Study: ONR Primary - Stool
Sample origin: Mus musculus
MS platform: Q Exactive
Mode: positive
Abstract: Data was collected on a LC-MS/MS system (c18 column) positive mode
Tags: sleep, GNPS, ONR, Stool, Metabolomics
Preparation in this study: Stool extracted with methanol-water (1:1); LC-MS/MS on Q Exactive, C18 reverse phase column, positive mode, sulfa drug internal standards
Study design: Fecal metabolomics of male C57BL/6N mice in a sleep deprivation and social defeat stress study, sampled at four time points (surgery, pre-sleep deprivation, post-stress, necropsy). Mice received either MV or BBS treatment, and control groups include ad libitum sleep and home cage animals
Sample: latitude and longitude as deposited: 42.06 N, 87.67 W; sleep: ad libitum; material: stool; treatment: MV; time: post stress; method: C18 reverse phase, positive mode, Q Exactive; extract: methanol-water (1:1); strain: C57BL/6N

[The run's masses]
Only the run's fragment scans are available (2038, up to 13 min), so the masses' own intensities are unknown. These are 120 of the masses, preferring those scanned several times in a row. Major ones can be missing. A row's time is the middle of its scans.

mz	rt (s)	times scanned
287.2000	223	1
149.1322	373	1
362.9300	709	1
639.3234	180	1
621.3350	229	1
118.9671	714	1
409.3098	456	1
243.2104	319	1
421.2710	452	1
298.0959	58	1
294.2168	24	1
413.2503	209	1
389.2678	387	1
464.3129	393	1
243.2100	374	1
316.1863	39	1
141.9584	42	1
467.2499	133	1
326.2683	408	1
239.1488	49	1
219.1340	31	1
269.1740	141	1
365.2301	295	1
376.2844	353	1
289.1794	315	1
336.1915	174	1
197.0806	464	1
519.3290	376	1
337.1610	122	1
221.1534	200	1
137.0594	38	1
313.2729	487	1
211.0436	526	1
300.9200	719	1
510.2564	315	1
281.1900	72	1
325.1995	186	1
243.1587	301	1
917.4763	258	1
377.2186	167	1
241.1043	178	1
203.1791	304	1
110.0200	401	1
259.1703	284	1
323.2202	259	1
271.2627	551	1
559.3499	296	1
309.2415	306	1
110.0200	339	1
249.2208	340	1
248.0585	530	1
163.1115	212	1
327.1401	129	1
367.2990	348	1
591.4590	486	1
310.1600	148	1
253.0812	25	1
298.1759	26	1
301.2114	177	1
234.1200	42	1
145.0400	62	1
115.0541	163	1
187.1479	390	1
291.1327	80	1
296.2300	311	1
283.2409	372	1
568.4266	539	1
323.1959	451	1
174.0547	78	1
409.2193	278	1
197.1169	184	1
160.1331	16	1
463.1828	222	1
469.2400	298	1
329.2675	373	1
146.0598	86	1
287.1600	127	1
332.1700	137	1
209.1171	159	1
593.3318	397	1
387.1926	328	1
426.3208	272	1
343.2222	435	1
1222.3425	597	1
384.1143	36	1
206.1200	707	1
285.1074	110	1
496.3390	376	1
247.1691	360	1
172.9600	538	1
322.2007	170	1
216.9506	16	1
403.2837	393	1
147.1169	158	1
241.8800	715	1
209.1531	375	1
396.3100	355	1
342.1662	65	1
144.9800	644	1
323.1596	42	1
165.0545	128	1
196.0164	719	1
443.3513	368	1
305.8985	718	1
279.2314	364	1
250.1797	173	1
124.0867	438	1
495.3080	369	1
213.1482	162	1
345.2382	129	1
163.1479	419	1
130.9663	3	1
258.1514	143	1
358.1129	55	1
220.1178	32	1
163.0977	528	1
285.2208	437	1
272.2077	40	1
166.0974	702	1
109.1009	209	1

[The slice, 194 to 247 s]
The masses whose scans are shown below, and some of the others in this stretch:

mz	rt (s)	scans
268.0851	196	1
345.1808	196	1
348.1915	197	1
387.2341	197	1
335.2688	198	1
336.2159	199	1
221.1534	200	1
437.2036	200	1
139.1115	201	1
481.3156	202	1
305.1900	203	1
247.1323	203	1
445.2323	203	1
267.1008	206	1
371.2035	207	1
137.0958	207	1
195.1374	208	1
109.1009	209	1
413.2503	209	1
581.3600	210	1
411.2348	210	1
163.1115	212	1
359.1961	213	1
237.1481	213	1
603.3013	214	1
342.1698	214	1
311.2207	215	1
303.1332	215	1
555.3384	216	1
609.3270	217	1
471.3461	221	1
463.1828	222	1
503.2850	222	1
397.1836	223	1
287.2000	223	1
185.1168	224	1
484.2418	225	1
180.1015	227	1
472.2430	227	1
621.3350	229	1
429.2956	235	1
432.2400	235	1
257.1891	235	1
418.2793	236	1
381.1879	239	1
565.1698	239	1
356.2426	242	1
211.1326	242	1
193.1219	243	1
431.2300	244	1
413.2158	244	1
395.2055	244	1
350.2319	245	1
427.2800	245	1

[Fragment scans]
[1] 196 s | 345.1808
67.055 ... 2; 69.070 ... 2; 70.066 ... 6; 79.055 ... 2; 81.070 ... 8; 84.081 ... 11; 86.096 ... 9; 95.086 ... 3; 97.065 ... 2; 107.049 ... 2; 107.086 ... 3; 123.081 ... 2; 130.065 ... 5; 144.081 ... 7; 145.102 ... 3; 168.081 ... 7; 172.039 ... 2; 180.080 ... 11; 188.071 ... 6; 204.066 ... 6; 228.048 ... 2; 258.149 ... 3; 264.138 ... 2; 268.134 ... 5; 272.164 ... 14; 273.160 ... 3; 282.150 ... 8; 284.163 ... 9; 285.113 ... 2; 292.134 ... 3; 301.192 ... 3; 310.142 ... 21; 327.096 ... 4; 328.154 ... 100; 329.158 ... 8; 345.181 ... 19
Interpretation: Ion formula C19H25N2O4+; adduct and structure open. (p = 0.94).
Fragment ions: 345.181 = precursor; 328.154 = C19H22NO4+ loss of NH3; 310.142 = C19H20NO3+ loss of H2O + NH3; 282.150 = C18H20NO2+ loss of CH5NO2; 272.164 = C17H22NO2+ loss of C2H3NO2; 268.134 = C17H18NO2+ loss of C2H7NO2; 204.066 = C11H10NO3+; 188.071 = C11H10NO2+; 180.080 = C13H10N+; 168.081 = C12H10N+; 144.081 = C10H10N+; 130.065 = C9H8N+; 86.096 = C5H12N+; 84.081 = C5H10N+; 81.070 = C6H9+; 70.066 = C4H8N+

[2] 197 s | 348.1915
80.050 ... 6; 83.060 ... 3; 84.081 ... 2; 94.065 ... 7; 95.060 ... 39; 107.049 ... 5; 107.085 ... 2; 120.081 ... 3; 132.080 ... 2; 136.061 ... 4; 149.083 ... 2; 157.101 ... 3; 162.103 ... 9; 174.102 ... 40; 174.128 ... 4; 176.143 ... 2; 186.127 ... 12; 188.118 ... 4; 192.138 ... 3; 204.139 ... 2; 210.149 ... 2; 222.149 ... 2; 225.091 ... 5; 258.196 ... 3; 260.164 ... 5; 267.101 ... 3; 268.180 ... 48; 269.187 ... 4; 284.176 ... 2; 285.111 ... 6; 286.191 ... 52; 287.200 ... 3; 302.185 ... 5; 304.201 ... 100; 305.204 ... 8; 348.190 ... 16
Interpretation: Level 4: C18H25N3O4 | [M+H]+.
Fragment ions: 348.190 = precursor; 304.201 = C17H26N3O2+ loss of CO2; 286.191 = C17H24N3O+ loss of CH2O3; 268.180 = C17H22N3+ loss of CH4O4; 260.164 = C16H22NO2+ loss of C2H4N2O2; 225.091 = C15H13O2+; 186.127 = C13H16N+; 174.102 = C10H12N3+; 162.103 = C9H12N3+; 107.049 = C7H7O+; 95.060 = C5H7N2+; 94.065 = C6H8N+; 80.050 = C5H6N+

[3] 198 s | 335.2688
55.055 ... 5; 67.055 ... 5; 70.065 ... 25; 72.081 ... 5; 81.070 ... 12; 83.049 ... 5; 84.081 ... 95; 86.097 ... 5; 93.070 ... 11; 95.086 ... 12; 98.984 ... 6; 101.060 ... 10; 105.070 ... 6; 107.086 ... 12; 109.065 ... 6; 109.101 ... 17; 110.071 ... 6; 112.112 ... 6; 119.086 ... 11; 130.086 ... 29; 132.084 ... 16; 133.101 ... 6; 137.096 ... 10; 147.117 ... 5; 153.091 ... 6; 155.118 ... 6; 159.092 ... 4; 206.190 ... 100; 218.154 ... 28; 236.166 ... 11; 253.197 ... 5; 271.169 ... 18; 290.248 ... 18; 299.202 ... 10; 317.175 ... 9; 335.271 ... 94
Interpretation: Ion formula C20H35N2O2+; adduct and structure open. (p = 0.92).
Fragment ions: 335.271 = precursor; 290.248 = C19H32NO+ loss of CH3NO; 218.154 = C14H20NO+; 206.190 = C14H24N+; 159.092 = C10H11N2+; 155.118 = C8H15N2O+; 153.091 = C9H13O2+; 147.117 = C11H15+; 137.096 = C9H13O+; 133.101 = C10H13+; 130.086 = C6H12NO2+; 119.086 = C9H11+; 112.112 = C7H14N+; 109.101 = C8H13+; 109.065 = C7H9O+; 107.086 = C8H11+; 105.070 = C8H9+; 101.060 = C5H9O2+; 95.086 = C7H11+; 93.070 = C7H9+; 86.097 = C5H12N+; 84.081 = C5H10N+; 83.049 = C5H7O+; 81.070 = C6H9+; 72.081 = C4H10N+; 70.065 = C4H8N+; 67.055 = C5H7+; 55.055 = C4H7+

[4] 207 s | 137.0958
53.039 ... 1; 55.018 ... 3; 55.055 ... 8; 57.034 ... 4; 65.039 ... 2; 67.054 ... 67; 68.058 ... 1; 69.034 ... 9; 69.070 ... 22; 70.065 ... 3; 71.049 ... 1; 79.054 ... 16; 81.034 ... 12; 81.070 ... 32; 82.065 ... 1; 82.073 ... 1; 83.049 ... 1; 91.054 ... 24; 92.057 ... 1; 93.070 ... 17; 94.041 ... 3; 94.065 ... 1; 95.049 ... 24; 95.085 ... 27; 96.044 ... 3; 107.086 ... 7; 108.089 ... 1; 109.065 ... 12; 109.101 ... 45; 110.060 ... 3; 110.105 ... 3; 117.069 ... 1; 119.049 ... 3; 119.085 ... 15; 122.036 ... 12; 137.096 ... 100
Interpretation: Ion formula C9H13O+; adduct and structure open. (p = 1.00).
Fragment ions: 137.096 = precursor; 119.085 = C9H11+ loss of H2O; 109.101 = C8H13+ loss of CO; 109.065 = C7H9O+ loss of C2H4; 107.086 = C8H11+ loss of CH2O; 95.085 = C7H11+ loss of C2H2O; 95.049 = C6H7O+ loss of C3H6; 93.070 = C7H9+ loss of C2H4O; 91.054 = C7H7+ loss of C2H6O; 81.070 = C6H9+ loss of C3H4O; 81.034 = C5H5O+ loss of C4H8; 79.054 = C6H7+ loss of C3H6O; 69.070 = C5H9+ loss of C4H4O; 69.034 = C4H5O+ loss of C5H8; 67.054 = C5H7+ loss of C4H6O; 57.034 = C3H5O+ loss of C6H8; 55.055 = C4H7+ loss of C5H6O; 55.018 = C3H3O+ loss of C6H10

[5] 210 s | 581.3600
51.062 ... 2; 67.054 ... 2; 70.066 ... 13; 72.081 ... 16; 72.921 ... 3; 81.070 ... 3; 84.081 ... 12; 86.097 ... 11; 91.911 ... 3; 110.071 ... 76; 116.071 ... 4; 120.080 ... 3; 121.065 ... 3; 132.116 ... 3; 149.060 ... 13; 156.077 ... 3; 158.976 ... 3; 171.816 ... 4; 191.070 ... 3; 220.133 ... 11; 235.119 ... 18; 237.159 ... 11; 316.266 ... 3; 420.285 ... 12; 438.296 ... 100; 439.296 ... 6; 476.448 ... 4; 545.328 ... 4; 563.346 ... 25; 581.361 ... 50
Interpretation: Fragments with one fitting formula: 110.071 C5H8N3+, 86.097 C5H12N+, 84.081 C5H10N+, 72.081 C4H10N+, 70.066 C4H8N+.

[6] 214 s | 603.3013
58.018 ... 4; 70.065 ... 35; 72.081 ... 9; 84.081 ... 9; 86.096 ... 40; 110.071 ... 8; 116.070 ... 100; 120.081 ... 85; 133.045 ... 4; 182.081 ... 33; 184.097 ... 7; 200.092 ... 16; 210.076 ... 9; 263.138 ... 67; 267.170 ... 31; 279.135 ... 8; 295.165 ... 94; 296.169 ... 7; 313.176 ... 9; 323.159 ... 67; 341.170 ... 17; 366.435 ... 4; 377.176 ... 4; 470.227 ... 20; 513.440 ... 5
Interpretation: Ion C30H43N4O9+, likely [M+H]+ of C30H42N4O9; structure open. (p = 0.89).
Fragment ions: 470.227 = C25H32N3O6+; 341.170 = C16H25N2O6+; 323.159 = C16H23N2O5+; 313.176 = C15H25N2O5+; 295.165 = C15H23N2O4+; 279.135 = C14H19N2O4+; 267.170 = C14H23N2O3+; 263.138 = C14H19N2O3+; 210.076 = C10H12NO4+; 200.092 = C9H14NO4+; 184.097 = C9H14NO3+; 182.081 = C9H12NO3+; 120.081 = C8H10N+; 116.070 = C5H10NO2+; 110.071 = C5H8N3+; 86.096 = C5H12N+; 84.081 = C5H10N+; 72.081 = C4H10N+; 70.065 = C4H8N+

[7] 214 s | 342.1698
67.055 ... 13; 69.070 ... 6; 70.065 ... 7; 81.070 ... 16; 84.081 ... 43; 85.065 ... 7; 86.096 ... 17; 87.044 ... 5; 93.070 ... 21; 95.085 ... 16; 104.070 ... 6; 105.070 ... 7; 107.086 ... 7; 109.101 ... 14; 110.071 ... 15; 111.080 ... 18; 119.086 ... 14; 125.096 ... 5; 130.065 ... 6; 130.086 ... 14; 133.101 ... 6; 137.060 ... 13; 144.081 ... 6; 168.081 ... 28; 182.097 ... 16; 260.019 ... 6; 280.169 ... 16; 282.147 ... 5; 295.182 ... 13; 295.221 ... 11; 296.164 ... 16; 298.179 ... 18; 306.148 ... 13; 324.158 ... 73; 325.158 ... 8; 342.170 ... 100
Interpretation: Ion formula C20H24NO4+; adduct and structure open. (p = 0.99).
Fragment ions: 342.170 = precursor; 324.158 = C20H22NO3+ loss of H2O; 306.148 = C20H20NO2+ loss of 2 H2O; 298.179 = C19H24NO2+ loss of CO2; 296.164 = C19H22NO2+ loss of CH2O2; 280.169 = C19H22NO+ loss of CH2O3; 182.097 = C13H12N+; 168.081 = C12H10N+; 144.081 = C10H10N+; 137.060 = C8H9O2+; 133.101 = C10H13+; 130.086 = C6H12NO2+; 130.065 = C9H8N+; 125.096 = C8H13O+; 119.086 = C9H11+; 111.080 = C7H11O+; 109.101 = C8H13+; 107.086 = C8H11+; 105.070 = C8H9+; 104.070 = C4H10NO2+; 95.085 = C7H11+; 93.070 = C7H9+; 87.044 = C4H7O2+; 86.096 = C5H12N+; 85.065 = C5H9O+; 84.081 = C5H10N+; 81.070 = C6H9+; 70.065 = C4H8N+; 69.070 = C5H9+; 67.055 = C5H7+

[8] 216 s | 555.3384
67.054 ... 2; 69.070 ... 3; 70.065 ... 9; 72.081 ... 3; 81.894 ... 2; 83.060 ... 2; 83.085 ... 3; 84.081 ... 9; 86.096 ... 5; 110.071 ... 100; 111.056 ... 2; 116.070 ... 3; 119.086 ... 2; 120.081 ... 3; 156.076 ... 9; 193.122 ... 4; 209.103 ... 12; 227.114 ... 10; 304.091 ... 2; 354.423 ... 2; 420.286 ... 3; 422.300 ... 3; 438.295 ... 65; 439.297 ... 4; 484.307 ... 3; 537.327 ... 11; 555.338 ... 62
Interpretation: Ranked ion formulas (unconfirmed): C27H47N4O8+, score 0.68. The first would be C27H46N4O8 as [M+H]+. Assuming C27H47N4O8+: assigned product ions: 537.327 C27H45N4O7+, 438.295 C23H40N3O5+, 227.114 C9H15N4O3+, 209.103 C9H13N4O2+, 156.076 C6H10N3O2+, 110.071 C5H8N3+, 86.096 C5H12N+, 84.081 C5H10N+, 70.065 C4H8N+. Precursor loses H2O to 537.327.

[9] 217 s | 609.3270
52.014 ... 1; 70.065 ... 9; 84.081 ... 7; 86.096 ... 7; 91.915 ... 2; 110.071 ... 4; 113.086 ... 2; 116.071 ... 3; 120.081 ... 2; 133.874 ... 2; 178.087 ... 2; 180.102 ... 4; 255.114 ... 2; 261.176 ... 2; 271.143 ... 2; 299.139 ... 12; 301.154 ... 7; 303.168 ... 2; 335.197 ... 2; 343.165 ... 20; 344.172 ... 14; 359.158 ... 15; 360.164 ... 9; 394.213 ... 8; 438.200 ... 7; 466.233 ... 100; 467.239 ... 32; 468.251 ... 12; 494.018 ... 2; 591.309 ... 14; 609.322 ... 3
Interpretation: Ion C33H45N4O7+, likely [M+H]+ of C33H44N4O7; structure open. (p = 0.98).
Fragment ions: 609.322 = precursor; 468.251 = C31H34NO3+; 467.239 = C26H33N3O5+•; 466.233 = C26H32N3O5+; 344.172 = C19H24N2O4+•; 343.165 = C19H23N2O4+; 301.154 = C17H21N2O3+; 299.139 = C17H19N2O3+; 180.102 = C10H14NO2+; 110.071 = C5H8N3+; 86.096 = C5H12N+; 84.081 = C5H10N+; 70.065 = C4H8N+

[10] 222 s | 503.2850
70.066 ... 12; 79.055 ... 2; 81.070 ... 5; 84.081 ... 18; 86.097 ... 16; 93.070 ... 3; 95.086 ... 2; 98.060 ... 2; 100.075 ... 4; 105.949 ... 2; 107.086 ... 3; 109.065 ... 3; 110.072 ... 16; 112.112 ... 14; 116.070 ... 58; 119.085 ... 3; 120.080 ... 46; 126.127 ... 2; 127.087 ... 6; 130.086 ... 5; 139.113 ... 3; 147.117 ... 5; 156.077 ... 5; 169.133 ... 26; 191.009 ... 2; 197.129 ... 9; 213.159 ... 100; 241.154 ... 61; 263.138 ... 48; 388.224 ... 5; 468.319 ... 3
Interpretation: Ion formula C26H39N4O6+; adduct and structure open. (p = 0.96).
Fragment ions: 388.224 = C21H30N3O4+; 263.138 = C14H19N2O3+; 241.154 = C12H21N2O3+; 213.159 = C11H21N2O2+; 197.129 = C10H17N2O2+; 169.133 = C9H17N2O+; 156.077 = C6H10N3O2+; 147.117 = C11H15+; 130.086 = C6H12NO2+; 127.087 = C6H11N2O+; 120.080 = C8H10N+; 116.070 = C5H10NO2+; 112.112 = C7H14N+; 110.072 = C5H8N3+; 86.097 = C5H12N+; 84.081 = C5H10N+; 81.070 = C6H9+; 70.066 = C4H8N+

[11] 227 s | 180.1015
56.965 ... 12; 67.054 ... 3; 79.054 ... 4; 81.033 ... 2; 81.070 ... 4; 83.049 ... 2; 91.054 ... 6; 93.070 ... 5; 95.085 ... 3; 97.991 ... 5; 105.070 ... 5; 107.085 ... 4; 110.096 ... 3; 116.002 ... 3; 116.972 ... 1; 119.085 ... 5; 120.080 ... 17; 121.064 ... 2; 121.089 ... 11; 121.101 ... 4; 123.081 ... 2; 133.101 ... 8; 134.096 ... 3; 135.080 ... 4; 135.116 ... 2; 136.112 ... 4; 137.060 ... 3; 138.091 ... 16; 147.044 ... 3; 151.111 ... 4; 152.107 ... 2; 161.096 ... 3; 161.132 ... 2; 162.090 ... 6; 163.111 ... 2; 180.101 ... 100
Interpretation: Ion formula C10H14NO2+; adduct and structure open. (p = 0.99).
Fragment ions: 180.101 = precursor; 162.090 = C10H12NO+ loss of H2O; 152.107 = C9H14NO+ loss of CO; 138.091 = C8H12NO+ loss of C2H2O; 137.060 = C8H9O2+ loss of C2H5N; 136.112 = C9H14N+ loss of CO2; 135.080 = C9H11O+ loss of CH3NO; 134.096 = C9H12N+ loss of CH2O2; 123.081 = C8H11O+ loss of C2H3NO; 121.101 = C9H13+ loss of CHNO2; 121.089 = C8H11N+•; 121.064 = C8H9O+ loss of C2H5NO; 120.080 = C8H10N+ loss of C2H4O2; 119.085 = C9H11+ loss of CH3NO2; 110.096 = C7H12N+ loss of C3H2O2; 107.085 = C8H11+ loss of C2H3NO2; 105.070 = C8H9+ loss of C2H5NO2; 95.085 = C7H11+ loss of C3H3NO2; 93.070 = C7H9+ loss of C3H5NO2; 91.054 = C7H7+ loss of C3H7NO2; 83.049 = C5H7O+ loss of C5H7NO; 81.070 = C6H9+ loss of C4H5NO2; 81.033 = C5H5O+ loss of C5H9NO; 79.054 = C6H7+; 67.054 = C5H7+

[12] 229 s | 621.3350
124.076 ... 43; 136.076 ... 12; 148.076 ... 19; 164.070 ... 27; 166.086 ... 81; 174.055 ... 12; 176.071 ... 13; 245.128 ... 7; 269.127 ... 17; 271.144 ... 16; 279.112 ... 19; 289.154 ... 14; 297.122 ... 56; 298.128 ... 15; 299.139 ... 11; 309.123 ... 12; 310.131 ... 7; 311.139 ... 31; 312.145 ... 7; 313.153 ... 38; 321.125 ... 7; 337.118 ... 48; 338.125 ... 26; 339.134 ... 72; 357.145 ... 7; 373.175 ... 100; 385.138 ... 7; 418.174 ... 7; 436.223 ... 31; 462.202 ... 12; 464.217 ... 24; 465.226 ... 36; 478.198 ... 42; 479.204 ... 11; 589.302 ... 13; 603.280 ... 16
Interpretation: Fragments with one fitting formula: 136.076 C8H10NO+, 124.076 C7H10NO+.

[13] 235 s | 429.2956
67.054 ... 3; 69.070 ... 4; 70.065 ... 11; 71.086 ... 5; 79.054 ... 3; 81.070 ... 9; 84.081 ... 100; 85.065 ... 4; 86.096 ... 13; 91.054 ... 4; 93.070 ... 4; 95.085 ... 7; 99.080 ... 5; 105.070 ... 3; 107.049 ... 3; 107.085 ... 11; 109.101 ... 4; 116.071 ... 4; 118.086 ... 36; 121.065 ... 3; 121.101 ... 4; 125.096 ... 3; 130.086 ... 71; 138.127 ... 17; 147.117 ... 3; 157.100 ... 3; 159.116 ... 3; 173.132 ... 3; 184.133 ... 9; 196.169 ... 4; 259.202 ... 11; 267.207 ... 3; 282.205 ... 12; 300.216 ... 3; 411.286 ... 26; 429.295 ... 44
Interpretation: C22H41N2O6+ fits the precursor's mass; [M+H]+ of C22H40N2O6. Structure not assigned.
Fragment ions: 429.295 = precursor; 411.286 = C22H39N2O5+ loss of H2O; 282.205 = C16H28NO3+; 259.202 = C13H27N2O3+; 184.133 = C10H18NO2+; 138.127 = C9H16N+; 130.086 = C6H12NO2+; 121.101 = C9H13+; 118.086 = C5H12NO2+; 116.071 = C5H10NO2+; 107.085 = C8H11+; 99.080 = C6H11O+; 95.085 = C7H11+; 93.070 = C7H9+; 86.096 = C5H12N+; 84.081 = C5H10N+; 81.070 = C6H9+; 71.086 = C5H11+; 70.065 = C4H8N+; 69.070 = C5H9+

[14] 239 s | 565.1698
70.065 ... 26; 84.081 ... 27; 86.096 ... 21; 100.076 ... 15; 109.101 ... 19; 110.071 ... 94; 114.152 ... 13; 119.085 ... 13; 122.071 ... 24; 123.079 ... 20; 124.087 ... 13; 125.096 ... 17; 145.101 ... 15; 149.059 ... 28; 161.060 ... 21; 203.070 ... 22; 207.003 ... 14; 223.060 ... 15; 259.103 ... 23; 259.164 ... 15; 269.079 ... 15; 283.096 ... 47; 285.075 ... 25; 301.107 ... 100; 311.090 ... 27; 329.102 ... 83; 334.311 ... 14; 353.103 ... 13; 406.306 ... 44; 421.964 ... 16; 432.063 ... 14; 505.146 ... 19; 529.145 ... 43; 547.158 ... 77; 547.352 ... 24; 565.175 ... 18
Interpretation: Ion C24H22FN10O6+; neutral C24H21FN10O6, RDBE 19; structure open.
Fragment ions: 565.175 = precursor; 547.158 = C24H20FN10O5+ loss of H2O; 529.145 = C24H19N9O6+•; 505.146 = C22H19N9O6+•; 259.103 = C9H15N4O5+; 203.070 = C12H11O3+; 149.059 = C9H9O2+; 145.101 = C11H13+; 125.096 = C8H13O+; 124.087 = C6H10N3+; 122.071 = C6H8N3+; 119.085 = C9H11+; 110.071 = C5H8N3+; 109.101 = C8H13+; 100.076 = C5H10NO+; 86.096 = C5H12N+; 84.081 = C5H10N+; 70.065 = C4H8N+

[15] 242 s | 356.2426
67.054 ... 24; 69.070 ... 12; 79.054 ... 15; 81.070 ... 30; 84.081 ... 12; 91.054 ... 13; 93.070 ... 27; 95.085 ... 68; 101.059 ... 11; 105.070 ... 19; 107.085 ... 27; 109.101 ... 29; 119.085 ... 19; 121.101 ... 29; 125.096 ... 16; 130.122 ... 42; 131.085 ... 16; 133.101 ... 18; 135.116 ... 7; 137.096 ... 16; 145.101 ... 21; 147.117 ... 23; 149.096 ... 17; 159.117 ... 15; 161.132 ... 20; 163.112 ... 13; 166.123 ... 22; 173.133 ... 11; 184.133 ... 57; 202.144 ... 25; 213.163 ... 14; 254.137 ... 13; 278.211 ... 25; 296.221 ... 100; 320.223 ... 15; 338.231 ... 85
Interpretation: Ion formula C19H34NO5+; adduct and structure open. (p = 0.92).
Fragment ions: 338.231 = C19H32NO4+ loss of H2O; 320.223 = C19H30NO3+ loss of 2 H2O; 296.221 = C17H30NO3+ loss of C2H4O2; 278.211 = C17H28NO2+ loss of C2H6O3; 213.163 = C16H21+; 202.144 = C10H20NO3+; 184.133 = C10H18NO2+; 173.133 = C13H17+; 166.123 = C10H16NO+; 163.112 = C11H15O+; 161.132 = C12H17+; 159.117 = C12H15+; 149.096 = C10H13O+; 147.117 = C11H15+; 145.101 = C11H13+; 137.096 = C9H13O+; 135.116 = C10H15+; 133.101 = C10H13+; 131.085 = C10H11+; 130.122 = C7H16NO+; 125.096 = C8H13O+; 121.101 = C9H13+; 119.085 = C9H11+; 109.101 = C8H13+; 107.085 = C8H11+; 105.070 = C8H9+; 101.059 = C5H9O2+; 95.085 = C7H11+; 93.070 = C7H9+; 91.054 = C7H7+; 84.081 = C5H10N+; 81.070 = C6H9+; 79.054 = C6H7+; 69.070 = C5H9+; 67.054 = C5H7+

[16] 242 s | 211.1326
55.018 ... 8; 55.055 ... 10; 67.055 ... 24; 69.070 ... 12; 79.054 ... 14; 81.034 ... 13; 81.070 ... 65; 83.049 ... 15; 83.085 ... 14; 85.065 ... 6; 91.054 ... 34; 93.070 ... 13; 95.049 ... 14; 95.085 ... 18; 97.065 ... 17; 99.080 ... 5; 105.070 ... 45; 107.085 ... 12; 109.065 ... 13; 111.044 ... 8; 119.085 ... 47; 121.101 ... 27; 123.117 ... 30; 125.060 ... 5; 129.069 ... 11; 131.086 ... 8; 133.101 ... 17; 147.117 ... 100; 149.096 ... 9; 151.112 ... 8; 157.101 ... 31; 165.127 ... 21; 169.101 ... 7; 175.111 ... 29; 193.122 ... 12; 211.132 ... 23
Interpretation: A weak lead: FA 12:2;O2, C12H20O4, [M+H-H2O]+. (p = 0.50).
Fragment ions: 211.132 = precursor; 193.122 = C12H17O2+ loss of H2O; 175.111 = C12H15O+ loss of 2 H2O; 165.127 = C11H17O+ loss of CH2O2; 157.101 = C12H13+ loss of 3 H2O; 151.112 = C10H15O+ loss of C2H4O2; 149.096 = C10H13O+ loss of C2H6O2; 147.117 = C11H15+ loss of CH2O2 + H2O; 133.101 = C10H13+ loss of C2H6O3; 131.086 = C10H11+; 129.069 = C10H9+; 125.060 = C7H9O2+ loss of C5H10O; 123.117 = C9H15+ loss of C3H4O3; 121.101 = C9H13+ loss of C3H6O3; 119.085 = C9H11+ loss of C3H8O3; 111.044 = C6H7O2+; 109.065 = C7H9O+; 107.085 = C8H11+; 105.070 = C8H9+; 99.080 = C6H11O+; 97.065 = C6H9O+; 95.085 = C7H11+; 95.049 = C6H7O+; 93.070 = C7H9+; 91.054 = C7H7+; 85.065 = C5H9O+; 83.085 = C6H11+; 83.049 = C5H7O+; 81.070 = C6H9+; 81.034 = C5H5O+; 79.054 = C6H7+; 69.070 = C5H9+; 67.055 = C5H7+; 55.055 = C4H7+; 55.018 = C3H3O+

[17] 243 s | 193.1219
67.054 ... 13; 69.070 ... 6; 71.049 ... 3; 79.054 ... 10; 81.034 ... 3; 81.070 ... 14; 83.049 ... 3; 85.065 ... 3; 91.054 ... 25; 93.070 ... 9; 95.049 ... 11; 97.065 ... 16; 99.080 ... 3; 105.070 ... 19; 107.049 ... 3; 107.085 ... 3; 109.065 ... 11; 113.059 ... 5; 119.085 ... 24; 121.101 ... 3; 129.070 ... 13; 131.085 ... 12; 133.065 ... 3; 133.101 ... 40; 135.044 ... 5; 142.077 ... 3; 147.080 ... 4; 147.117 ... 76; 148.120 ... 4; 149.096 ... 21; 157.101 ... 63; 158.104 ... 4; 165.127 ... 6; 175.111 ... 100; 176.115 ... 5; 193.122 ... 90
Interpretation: Appears at about the same time as scan 16, and the two masses fit one molecule, C12H20O4, as [M+H-H2O]+ there and [M+H-2H2O]+ here. The ion is then C12H17O2+.
Fragment ions: 193.122 = precursor; 175.111 = C12H15O+ loss of H2O; 165.127 = C11H17O+ loss of CO; 157.101 = C12H13+ loss of 2 H2O; 149.096 = C10H13O+ loss of C2H4O; 147.117 = C11H15+ loss of CH2O2; 147.080 = C10H11O+ loss of C2H6O; 135.044 = C8H7O2+ loss of C4H10; 133.101 = C10H13+ loss of C2H4O2; 131.085 = C10H11+ loss of C2H6O2; 129.070 = C10H9+; 119.085 = C9H11+ loss of C3H6O2; 113.059 = C6H9O2+ loss of C6H8; 109.065 = C7H9O+ loss of C5H8O; 105.070 = C8H9+ loss of C4H8O2; 97.065 = C6H9O+ loss of C6H8O; 95.049 = C6H7O+ loss of C6H10O; 93.070 = C7H9+; 91.054 = C7H7+; 81.070 = C6H9+; 79.054 = C6H7+; 69.070 = C5H9+; 67.054 = C5H7+

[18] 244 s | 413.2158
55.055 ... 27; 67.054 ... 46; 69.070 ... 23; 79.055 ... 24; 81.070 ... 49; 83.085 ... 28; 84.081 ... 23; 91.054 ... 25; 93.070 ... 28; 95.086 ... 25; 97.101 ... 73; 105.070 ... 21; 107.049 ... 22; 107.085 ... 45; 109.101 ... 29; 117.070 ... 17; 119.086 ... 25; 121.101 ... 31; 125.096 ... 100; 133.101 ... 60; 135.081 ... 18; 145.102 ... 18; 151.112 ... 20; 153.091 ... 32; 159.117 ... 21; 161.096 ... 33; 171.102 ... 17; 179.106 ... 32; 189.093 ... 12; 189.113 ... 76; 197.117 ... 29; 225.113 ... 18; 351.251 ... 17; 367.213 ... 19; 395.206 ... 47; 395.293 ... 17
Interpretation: Formula C21H32O8 ([M+H]+), rings plus double bonds: 6. No structure assigned.
Fragment ions: 395.206 = C21H31O7+ loss of H2O; 197.117 = C11H17O3+; 189.113 = C9H17O4+; 179.106 = C11H15O2+; 161.096 = C11H13O+; 159.117 = C12H15+; 153.091 = C9H13O2+; 151.112 = C10H15O+; 145.102 = C11H13+; 135.081 = C9H11O+; 133.101 = C10H13+; 125.096 = C8H13O+; 121.101 = C9H13+; 119.086 = C9H11+; 117.070 = C9H9+; 109.101 = C8H13+; 107.085 = C8H11+; 107.049 = C7H7O+; 105.070 = C8H9+; 97.101 = C7H13+; 95.086 = C7H11+; 93.070 = C7H9+; 91.054 = C7H7+; 83.085 = C6H11+; 81.070 = C6H9+; 79.055 = C6H7+; 69.070 = C5H9+; 67.054 = C5H7+; 55.055 = C4H7+

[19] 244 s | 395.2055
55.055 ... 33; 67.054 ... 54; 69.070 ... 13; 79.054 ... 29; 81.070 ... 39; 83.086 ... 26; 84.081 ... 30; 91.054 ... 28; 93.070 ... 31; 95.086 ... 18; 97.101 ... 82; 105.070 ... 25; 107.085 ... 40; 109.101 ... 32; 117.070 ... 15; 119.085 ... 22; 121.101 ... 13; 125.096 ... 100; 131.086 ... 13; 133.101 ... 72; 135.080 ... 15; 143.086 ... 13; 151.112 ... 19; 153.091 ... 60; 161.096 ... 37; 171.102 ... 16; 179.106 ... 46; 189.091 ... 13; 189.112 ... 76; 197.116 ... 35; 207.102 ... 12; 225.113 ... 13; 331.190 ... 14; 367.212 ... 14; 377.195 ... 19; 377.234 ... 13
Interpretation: Comes out with scan 18, and together they fit one molecule, C21H32O8, as [M+H]+ there and [M+H-H2O]+ here. So this ion is probably C21H31O7+.
Fragment ions: 377.195 = C21H29O6+ loss of H2O; 367.212 = C20H31O6+ loss of CO; 331.190 = C20H27O4+ loss of CH2O2 + H2O; 225.113 = C12H17O4+; 207.102 = C12H15O3+; 197.116 = C11H17O3+; 189.112 = C9H17O4+; 189.091 = C12H13O2+; 179.106 = C11H15O2+; 171.102 = C9H15O3+; 161.096 = C11H13O+; 153.091 = C9H13O2+; 151.112 = C10H15O+; 143.086 = C11H11+; 135.080 = C9H11O+; 133.101 = C10H13+; 131.086 = C10H11+; 125.096 = C8H13O+; 121.101 = C9H13+; 119.085 = C9H11+; 117.070 = C9H9+; 109.101 = C8H13+; 107.085 = C8H11+; 105.070 = C8H9+; 97.101 = C7H13+; 95.086 = C7H11+; 93.070 = C7H9+; 91.054 = C7H7+; 83.086 = C6H11+; 81.070 = C6H9+; 79.054 = C6H7+; 69.070 = C5H9+; 67.054 = C5H7+; 55.055 = C4H7+

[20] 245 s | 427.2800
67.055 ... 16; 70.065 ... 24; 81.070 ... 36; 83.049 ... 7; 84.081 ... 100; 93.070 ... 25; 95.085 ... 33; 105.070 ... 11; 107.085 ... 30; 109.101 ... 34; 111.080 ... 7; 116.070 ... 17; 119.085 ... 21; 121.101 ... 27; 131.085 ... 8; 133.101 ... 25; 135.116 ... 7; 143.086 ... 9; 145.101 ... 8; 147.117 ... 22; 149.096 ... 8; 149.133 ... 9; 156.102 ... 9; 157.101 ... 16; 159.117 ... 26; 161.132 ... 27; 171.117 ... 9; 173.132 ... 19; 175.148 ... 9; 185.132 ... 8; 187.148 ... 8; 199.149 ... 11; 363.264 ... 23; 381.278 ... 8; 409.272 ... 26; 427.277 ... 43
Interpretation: Formula C22H38N2O6 ([M+H]+), rings plus double bonds: 5. No structure assigned.
Fragment ions: 427.277 = precursor; 363.264 = C21H35N2O3+ loss of CH2O2 + H2O; 199.149 = C15H19+; 187.148 = C14H19+; 185.132 = C14H17+; 175.148 = C13H19+; 173.132 = C13H17+; 171.117 = C13H15+; 161.132 = C12H17+; 159.117 = C12H15+; 157.101 = C12H13+; 156.102 = C8H14NO2+; 149.133 = C11H17+; 149.096 = C10H13O+; 147.117 = C11H15+; 145.101 = C11H13+; 143.086 = C11H11+; 135.116 = C10H15+; 133.101 = C10H13+; 131.085 = C10H11+; 121.101 = C9H13+; 119.085 = C9H11+; 116.070 = C5H10NO2+; 111.080 = C7H11O+; 109.101 = C8H13+; 107.085 = C8H11+; 105.070 = C8H9+; 95.085 = C7H11+; 93.070 = C7H9+; 84.081 = C5H10N+; 83.049 = C5H7O+; 81.070 = C6H9+; 70.065 = C4H8N+; 67.055 = C5H7+

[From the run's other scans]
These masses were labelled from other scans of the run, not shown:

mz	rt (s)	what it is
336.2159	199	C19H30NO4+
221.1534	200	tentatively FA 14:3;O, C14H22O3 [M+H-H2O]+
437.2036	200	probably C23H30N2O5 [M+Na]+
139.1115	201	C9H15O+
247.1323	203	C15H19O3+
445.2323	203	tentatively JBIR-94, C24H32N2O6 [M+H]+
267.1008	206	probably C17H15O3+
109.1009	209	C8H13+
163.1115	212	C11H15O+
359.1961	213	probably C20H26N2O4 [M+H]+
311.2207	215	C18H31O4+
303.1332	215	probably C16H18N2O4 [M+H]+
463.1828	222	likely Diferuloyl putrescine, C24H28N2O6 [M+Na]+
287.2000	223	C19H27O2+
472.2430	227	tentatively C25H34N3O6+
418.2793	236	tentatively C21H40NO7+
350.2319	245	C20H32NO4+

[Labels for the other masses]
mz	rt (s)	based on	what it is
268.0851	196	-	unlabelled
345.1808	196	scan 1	C19H25N2O4+
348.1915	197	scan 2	probably C18H25N3O4 [M+H]+
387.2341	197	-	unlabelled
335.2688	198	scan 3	C20H35N2O2+
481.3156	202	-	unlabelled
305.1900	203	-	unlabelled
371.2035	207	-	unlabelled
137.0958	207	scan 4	C9H13O+
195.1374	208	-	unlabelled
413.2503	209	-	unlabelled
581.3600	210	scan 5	unlabelled
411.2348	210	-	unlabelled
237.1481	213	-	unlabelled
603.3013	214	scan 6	probably C30H42N4O9 [M+H]+
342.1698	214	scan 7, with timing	probably [M+H-NH3]+ of the molecule that gives 359.1961 (C20H26N2O4)
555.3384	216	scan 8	unlabelled
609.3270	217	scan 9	probably C33H44N4O7 [M+H]+
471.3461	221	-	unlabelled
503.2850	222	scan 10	C26H39N4O6+
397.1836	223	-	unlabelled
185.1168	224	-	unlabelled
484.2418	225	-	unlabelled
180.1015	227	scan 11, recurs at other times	C10H14NO2+ (perhaps background, or a peak's tail)
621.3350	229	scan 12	unlabelled
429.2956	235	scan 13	probably C22H40N2O6 [M+H]+
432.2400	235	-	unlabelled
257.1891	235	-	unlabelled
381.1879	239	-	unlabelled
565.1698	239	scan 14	C24H22FN10O6+
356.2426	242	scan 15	C19H34NO5+
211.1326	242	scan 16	tentatively FA 12:2;O2, C12H20O4 [M+H-H2O]+
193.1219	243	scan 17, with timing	probably [M+H-2H2O]+ of the molecule that gives 211.1326 (tentatively FA 12:2;O2)
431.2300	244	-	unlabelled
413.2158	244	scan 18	probably C21H32O8 [M+H]+
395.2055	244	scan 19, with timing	probably [M+H-H2O]+ of the molecule that gives 413.2158 (C21H32O8)
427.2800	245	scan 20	probably C22H38N2O6 [M+H]+

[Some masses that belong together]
- At 213 s, 2 masses probably come from one molecule, C20H26N2O4: 359.1961 [M+H]+ and 342.1698 [M+H-NH3]+.
- At 242 s, 2 masses probably come from one molecule, tentatively FA 12:2;O2 (C12H20O4): 211.1326 [M+H-H2O]+ and 193.1219 [M+H-2H2O]+.
- At 244 s, 2 masses probably come from one molecule, C21H32O8: 413.2158 [M+H]+ and 395.2055 [M+H-H2O]+.